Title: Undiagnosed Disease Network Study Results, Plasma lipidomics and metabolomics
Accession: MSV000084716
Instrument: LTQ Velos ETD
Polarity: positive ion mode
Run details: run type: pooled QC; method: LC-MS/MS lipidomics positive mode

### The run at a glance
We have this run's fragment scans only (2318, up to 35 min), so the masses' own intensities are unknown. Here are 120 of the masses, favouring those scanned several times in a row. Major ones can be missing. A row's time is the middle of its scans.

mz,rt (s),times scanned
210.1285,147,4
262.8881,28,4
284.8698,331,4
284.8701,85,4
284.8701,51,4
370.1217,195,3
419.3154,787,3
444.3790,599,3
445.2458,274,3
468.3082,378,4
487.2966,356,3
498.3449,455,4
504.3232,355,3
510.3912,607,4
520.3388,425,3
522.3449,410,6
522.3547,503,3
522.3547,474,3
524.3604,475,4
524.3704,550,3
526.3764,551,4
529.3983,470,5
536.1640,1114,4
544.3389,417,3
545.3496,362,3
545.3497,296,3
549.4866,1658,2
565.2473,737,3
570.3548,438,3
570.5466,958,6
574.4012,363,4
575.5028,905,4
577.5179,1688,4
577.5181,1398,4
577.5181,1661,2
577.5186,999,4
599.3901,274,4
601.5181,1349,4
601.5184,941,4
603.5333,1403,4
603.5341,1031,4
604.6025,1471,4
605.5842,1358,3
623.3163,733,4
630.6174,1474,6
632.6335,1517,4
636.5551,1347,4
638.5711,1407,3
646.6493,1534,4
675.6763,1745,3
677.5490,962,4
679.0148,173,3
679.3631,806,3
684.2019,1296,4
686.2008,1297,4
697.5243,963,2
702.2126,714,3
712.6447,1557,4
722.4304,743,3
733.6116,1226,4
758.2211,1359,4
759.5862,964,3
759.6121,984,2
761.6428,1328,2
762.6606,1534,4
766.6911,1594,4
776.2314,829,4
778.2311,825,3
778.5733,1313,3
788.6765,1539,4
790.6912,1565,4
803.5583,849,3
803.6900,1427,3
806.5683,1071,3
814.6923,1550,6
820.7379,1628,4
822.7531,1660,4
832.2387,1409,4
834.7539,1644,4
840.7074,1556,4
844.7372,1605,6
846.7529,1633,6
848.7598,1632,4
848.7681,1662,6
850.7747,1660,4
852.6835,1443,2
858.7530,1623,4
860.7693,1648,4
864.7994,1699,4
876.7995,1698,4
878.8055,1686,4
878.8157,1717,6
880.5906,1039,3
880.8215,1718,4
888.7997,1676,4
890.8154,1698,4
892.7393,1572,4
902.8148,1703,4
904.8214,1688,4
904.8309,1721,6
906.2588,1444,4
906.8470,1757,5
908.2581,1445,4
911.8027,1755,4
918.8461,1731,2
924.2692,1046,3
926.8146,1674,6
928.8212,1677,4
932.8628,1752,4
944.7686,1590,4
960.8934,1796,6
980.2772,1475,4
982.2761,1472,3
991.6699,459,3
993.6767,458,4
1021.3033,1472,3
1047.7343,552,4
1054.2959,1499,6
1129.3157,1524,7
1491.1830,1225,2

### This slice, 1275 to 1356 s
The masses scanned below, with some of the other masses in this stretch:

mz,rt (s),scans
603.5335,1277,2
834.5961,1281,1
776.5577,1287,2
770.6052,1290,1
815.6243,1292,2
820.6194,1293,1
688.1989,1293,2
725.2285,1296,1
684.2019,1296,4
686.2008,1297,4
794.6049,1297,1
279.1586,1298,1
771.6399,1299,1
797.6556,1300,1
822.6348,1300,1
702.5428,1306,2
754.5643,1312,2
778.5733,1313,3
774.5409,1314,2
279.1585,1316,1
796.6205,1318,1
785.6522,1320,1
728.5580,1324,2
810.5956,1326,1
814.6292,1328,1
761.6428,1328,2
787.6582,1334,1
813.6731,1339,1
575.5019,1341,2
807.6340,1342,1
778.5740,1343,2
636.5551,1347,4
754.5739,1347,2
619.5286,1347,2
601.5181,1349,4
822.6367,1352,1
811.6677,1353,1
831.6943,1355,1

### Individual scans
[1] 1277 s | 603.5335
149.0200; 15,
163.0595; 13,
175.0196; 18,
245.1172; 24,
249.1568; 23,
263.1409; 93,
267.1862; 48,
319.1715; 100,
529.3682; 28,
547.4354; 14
The ion is C39H71O4+. This scan alone may not settle the call.

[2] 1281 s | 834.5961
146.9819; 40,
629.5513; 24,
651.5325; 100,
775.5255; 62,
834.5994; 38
Tentative composition C46H86NNaO8P+. Class: Glycerophospholipids.
Peak formulas, by exact mass:
  834.5994: C46H86NNaO8P+ (precursor)
  775.5255: C43H77NaO8P+
  629.5513: C41H73O4+
  146.9819: C2H5NaO4P+

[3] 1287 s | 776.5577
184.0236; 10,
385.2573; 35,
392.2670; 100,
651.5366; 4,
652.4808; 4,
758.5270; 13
Tentative composition C45H79NO7P+. This scan alone may not settle the call.

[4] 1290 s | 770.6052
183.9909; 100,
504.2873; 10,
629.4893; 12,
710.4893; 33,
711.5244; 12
Tentative composition C44H85NO7P+.

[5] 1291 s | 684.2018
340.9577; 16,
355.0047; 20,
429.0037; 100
Reads as siloxane background ion. This scan alone may not settle the call.

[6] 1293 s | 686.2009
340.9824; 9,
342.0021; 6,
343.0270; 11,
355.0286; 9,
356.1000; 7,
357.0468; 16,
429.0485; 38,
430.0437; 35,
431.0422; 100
Reads as siloxane background ion. This scan alone may not settle the call.

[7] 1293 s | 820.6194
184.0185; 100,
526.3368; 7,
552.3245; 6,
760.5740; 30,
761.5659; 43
Tentative composition C48H87NO7P+. This scan alone may not settle the call. Some main peaks are unassigned, so the spectrum may be mixed.

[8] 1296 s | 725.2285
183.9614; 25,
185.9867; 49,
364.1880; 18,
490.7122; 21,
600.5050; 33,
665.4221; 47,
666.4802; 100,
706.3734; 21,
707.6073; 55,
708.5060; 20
Tentative composition C33H41O18+. Some main peaks are unassigned, so the spectrum may be mixed.

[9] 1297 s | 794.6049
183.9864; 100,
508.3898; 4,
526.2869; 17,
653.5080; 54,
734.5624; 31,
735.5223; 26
Tentative composition C46H85NO7P+. This scan alone may not settle the call.

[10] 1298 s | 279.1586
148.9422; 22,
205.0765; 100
The ion is C16H23O4+. This scan alone may not settle the call. Some main peaks are unassigned, so the spectrum may be mixed.

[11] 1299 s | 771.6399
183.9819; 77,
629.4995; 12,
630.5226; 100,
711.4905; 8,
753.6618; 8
Tentatively the lipid SM 39:2;O2 (C44H87N2O6P, [M+H]+). This scan alone may not settle the call.
Peak formulas, by exact mass:
  630.5226: C36H73NO5P+
  629.4995: C35H70N2O5P+

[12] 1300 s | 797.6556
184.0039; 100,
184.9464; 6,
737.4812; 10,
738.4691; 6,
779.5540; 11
Tentative composition C46H90N2O6P+. This scan alone may not settle the call.

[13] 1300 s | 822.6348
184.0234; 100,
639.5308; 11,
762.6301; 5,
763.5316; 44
Tentative composition C48H89NO7P+. This scan alone may not settle the call.

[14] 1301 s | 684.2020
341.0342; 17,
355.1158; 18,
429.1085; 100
Reads as siloxane background ion. This scan alone may not settle the call.

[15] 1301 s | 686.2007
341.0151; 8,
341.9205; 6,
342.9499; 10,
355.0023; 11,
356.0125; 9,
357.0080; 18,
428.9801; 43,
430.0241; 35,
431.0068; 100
Reads as siloxane background ion. This scan alone may not settle the call.

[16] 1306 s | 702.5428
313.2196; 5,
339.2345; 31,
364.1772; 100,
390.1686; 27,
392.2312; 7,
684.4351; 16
The ion is C39H77NO7P+. This scan alone may not settle the call.

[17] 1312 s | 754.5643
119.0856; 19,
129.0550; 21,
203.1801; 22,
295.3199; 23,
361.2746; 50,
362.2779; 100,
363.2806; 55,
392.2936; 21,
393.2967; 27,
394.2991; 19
By mass alone: 129.0550 C6H9O3+, 119.0856 C9H11+. No confident formula. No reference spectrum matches.

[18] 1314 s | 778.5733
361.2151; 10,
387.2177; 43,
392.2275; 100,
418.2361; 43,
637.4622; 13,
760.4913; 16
The ion is C45H81NO7P+. Class: Glycerophospholipids. This scan alone may not settle the call.
Peak formulas, by exact mass:
  637.4622: C37H66O6P+
  418.2361: C20H37NO6P+

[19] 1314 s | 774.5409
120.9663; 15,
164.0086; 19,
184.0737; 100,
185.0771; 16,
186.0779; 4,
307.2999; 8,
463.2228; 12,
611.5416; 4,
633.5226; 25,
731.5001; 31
Tentative composition C43H78NNaO7P+. Class: Glycerophospholipids. This scan alone may not settle the call.
Peak formulas, by exact mass:
  731.5001: C41H73NaO7P+
  611.5416: C41H71O3+
  463.2228: C23H37NaO6P+
  307.2999: C21H39O+
  164.0086: C2H8NNaO4P+

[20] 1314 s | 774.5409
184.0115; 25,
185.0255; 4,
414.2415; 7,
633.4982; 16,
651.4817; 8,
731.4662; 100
Tentative composition C43H78NNaO7P+. This scan alone may not settle the call. Some main peaks are unassigned, so the spectrum may be mixed.

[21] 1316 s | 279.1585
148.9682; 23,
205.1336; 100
The ion is C16H23O4+. This scan alone may not settle the call. Some main peaks are unassigned, so the spectrum may be mixed.

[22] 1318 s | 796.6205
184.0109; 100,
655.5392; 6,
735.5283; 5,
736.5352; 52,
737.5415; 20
Tentative composition C46H87NO7P+. Another ion of the same compound would help confirm this. Some main peaks are unassigned, so the spectrum may be mixed.

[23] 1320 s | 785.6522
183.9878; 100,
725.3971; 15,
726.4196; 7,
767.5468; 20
The ion is C45H90N2O6P+.

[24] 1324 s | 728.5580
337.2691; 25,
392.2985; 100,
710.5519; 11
Tentative composition C41H79NO7P+. This scan alone may not settle the call.

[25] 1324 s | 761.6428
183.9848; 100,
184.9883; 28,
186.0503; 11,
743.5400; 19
Tentative composition C43H88N2O6P+. The selected precursor is its M+2 isotope peak.

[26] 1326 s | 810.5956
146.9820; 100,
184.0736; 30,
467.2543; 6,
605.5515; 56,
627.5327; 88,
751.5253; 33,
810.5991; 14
Tentative composition C44H86NNaO8P+. This scan alone may not settle the call.
Peak formulas, by exact mass:
  810.5991: C44H86NNaO8P+ (precursor)
  751.5253: C41H77NaO8P+
  605.5515: C39H73O4+
  467.2543: C23H41NaO6P+
  146.9820: C2H5NaO4P+

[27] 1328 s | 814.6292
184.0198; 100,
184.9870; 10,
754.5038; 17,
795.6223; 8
Tentative composition C46H89NO8P+. This scan alone may not settle the call.

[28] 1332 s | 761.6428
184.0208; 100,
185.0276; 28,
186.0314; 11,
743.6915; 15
Tentative composition C43H88N2O6P+. The selected precursor is its M+2 isotope peak.

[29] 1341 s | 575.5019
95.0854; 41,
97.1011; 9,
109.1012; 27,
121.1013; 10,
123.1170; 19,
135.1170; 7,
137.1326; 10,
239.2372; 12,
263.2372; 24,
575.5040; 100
The ion is C37H67O4+. Class: Glycerolipids.
Peak formulas, by exact mass:
  575.5040: C37H67O4+ (precursor)
  263.2372: C18H31O+
  239.2372: C16H31O+
  137.1326: C10H17+
  135.1170: C10H15+
  123.1170: C9H15+
  121.1013: C9H13+
  109.1012: C8H13+
  97.1011: C7H13+
  95.0854: C7H11+

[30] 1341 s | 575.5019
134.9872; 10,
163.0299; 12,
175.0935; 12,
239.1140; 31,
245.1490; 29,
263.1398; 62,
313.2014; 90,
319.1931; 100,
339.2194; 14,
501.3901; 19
The ion is C37H67O4+. This scan alone may not settle the call. Some main peaks are unassigned, so the spectrum may be mixed.

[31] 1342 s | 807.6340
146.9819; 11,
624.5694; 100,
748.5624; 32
Tentatively the lipid SM 40:2;O2 (C45H89N2O6P, [M+Na]+).
Peak formulas, by exact mass:
  748.5624: C42H80NNaO6P+
  146.9819: C2H5NaO4P+

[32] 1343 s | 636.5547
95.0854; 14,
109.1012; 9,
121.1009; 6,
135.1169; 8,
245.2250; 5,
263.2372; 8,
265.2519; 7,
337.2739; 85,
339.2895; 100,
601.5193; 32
Level 3: DG 18:1_18:2 | C39H70O5 | [M+NH4]+.
Peak formulas, by exact mass:
  601.5193: C39H69O4+
  339.2895: C21H39O3+
  337.2739: C21H37O3+
  265.2519: C18H33O+
  263.2372: C18H31O+
  135.1169: C10H15+
  121.1009: C9H13+
  109.1012: C8H13+
  95.0854: C7H11+

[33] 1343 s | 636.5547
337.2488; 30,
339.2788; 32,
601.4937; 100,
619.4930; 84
Tentative composition C39H74NO5+. This scan alone may not settle the call. Some main peaks are unassigned, so the spectrum may be mixed.

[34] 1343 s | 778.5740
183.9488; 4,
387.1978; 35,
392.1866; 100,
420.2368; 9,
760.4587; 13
The ion is C45H81NO7P+. This scan alone may not settle the call.

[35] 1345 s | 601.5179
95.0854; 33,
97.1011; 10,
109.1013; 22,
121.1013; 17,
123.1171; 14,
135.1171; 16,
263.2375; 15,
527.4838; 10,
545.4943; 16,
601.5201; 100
Appears at about the same time as scan 32, and the two masses fit one molecule, C39H70O5, as [M+NH4]+ there and [M+H-H2O]+ here. That would make the ion C39H69O4+.
Peak formulas, by exact mass:
  601.5201: C39H69O4+ (precursor)
  545.4943: C36H65O3+
  527.4838: C36H63O2+
  263.2375: C18H31O+
  135.1171: C10H15+
  123.1171: C9H15+
  121.1013: C9H13+
  109.1013: C8H13+
  97.1011: C7H13+
  95.0854: C7H11+

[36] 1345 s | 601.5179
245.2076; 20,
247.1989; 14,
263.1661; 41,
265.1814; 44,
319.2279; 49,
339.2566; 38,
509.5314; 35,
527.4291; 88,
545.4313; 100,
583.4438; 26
Elutes with scan 32, and together they fit one molecule, C39H70O5, as [M+NH4]+ there and [M+H-H2O]+ here. That would make the ion C39H69O4+.

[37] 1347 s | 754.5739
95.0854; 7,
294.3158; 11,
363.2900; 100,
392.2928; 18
The ion is C43H81NO7P+. Class: Glycerophospholipids.
Peak formulas, by exact mass:
  392.2928: C20H43NO4P+
  363.2900: C23H39O3+
  294.3158: C20H40N+
  95.0854: C7H11+

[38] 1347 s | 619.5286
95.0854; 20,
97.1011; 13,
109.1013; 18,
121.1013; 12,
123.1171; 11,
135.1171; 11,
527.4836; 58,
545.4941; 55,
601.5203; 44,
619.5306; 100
Appears at about the same time as scan 32, and the two masses fit one molecule, C39H70O5, as [M+NH4]+ there and [M+H]+ here. That would make the ion C39H71O5+.
Peak formulas, by exact mass:
  619.5306: C39H71O5+ (precursor)
  601.5203: C39H69O4+
  545.4941: C36H65O3+
  527.4836: C36H63O2+
  135.1171: C10H15+
  123.1171: C9H15+
  121.1013: C9H13+
  109.1013: C8H13+
  97.1011: C7H13+
  95.0854: C7H11+

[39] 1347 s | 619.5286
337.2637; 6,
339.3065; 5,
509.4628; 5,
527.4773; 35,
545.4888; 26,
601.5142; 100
Comes out with scan 32, and together they fit one molecule, C39H70O5, as [M+NH4]+ there and [M+H]+ here. That would make the ion C39H71O5+.

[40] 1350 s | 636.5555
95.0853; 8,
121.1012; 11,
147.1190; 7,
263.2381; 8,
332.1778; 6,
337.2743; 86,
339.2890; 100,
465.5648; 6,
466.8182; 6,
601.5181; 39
DG 18:1_18:2, C39H70O5, [M+NH4]+; diacylglycerol by its class-specific fragments.
Peak formulas, by exact mass:
  601.5181: C39H69O4+
  339.2890: C21H39O3+
  337.2743: C21H37O3+
  263.2381: C18H31O+
  121.1012: C9H13+
  95.0853: C7H11+

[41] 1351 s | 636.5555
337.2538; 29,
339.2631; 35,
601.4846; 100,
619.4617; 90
Tentative composition C39H74NO5+. This scan alone may not settle the call. Some main peaks are unassigned, so the spectrum may be mixed.

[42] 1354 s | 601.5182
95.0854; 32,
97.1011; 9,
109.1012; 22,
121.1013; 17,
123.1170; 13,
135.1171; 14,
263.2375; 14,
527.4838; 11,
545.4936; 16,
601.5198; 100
Appears at about the same time as scan 32, and together they fit one molecule, C39H70O5, as [M+NH4]+ there and [M+H-H2O]+ here. So this ion is probably C39H69O4+.
Peak formulas, by exact mass:
  601.5198: C39H69O4+ (precursor)
  545.4936: C36H65O3+
  527.4838: C36H63O2+
  263.2375: C18H31O+
  135.1171: C10H15+
  123.1170: C9H15+
  121.1013: C9H13+
  109.1012: C8H13+
  97.1011: C7H13+
  95.0854: C7H11+

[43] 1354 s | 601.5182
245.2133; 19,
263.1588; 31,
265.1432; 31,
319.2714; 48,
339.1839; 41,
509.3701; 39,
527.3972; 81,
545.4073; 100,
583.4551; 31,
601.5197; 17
Appears at about the same time as scan 32, and the two masses fit one molecule, C39H70O5, as [M+NH4]+ there and [M+H-H2O]+ here. That would make the ion C39H69O4+.

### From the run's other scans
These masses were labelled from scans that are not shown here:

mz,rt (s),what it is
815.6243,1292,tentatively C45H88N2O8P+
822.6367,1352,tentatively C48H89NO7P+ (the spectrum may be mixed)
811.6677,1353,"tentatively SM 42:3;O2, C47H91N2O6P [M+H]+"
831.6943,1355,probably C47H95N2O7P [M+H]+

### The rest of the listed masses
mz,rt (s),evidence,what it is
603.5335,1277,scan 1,probably C39H71O4+
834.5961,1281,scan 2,tentatively C46H86NNaO8P+
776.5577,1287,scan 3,tentatively C45H79NO7P+
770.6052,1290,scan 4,tentatively C44H85NO7P+
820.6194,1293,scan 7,tentatively C48H87NO7P+ (the spectrum may be mixed)
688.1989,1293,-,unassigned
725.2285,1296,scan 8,tentatively C33H41O18+ (the spectrum may be mixed)
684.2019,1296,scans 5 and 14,probably a siloxane background ion
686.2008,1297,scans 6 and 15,probably a siloxane background ion
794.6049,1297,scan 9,tentatively C46H85NO7P+
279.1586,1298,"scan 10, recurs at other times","probably C16H23O4+ (the spectrum may be mixed) (perhaps background, or a peak's tail)"
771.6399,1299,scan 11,"tentatively SM 39:2;O2, C44H87N2O6P [M+H]+"
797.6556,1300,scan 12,tentatively C46H90N2O6P+
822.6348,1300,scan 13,tentatively C48H89NO7P+
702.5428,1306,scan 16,probably C39H77NO7P+
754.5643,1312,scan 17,unassigned
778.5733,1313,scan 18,probably C45H81NO7P+
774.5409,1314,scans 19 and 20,tentatively C43H78NNaO7P+
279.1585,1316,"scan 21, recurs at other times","probably C16H23O4+ (the spectrum may be mixed) (perhaps background, or a peak's tail)"
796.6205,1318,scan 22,tentatively C46H87NO7P+ (the spectrum may be mixed)
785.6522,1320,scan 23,probably C45H90N2O6P+
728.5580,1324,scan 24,tentatively C41H79NO7P+
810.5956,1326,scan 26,tentatively C44H86NNaO8P+
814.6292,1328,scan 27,tentatively C46H89NO8P+
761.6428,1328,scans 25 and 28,perhaps an isotope peak of C43H88N2O6P+
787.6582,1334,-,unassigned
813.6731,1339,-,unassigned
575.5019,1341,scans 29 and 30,C37H67O4+
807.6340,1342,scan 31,"tentatively SM 40:2;O2, C45H89N2O6P [M+Na]+"
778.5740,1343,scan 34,probably C45H81NO7P+
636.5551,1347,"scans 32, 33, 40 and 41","DG 18:1_18:2, C39H70O5 [M+NH4]+"
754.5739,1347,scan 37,C43H81NO7P+
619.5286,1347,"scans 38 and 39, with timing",probably [M+H]+ of the molecule that gives 636.5551 (DG 18:1_18:2)
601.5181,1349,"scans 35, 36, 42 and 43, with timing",probably [M+H-H2O]+ of the molecule that gives 636.5551 (DG 18:1_18:2)

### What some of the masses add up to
- At 1347 s, 3 masses probably come from one molecule, DG 18:1_18:2 (C39H70O5): 636.5551 [M+NH4]+, 619.5286 [M+H]+ and 601.5181 [M+H-H2O]+.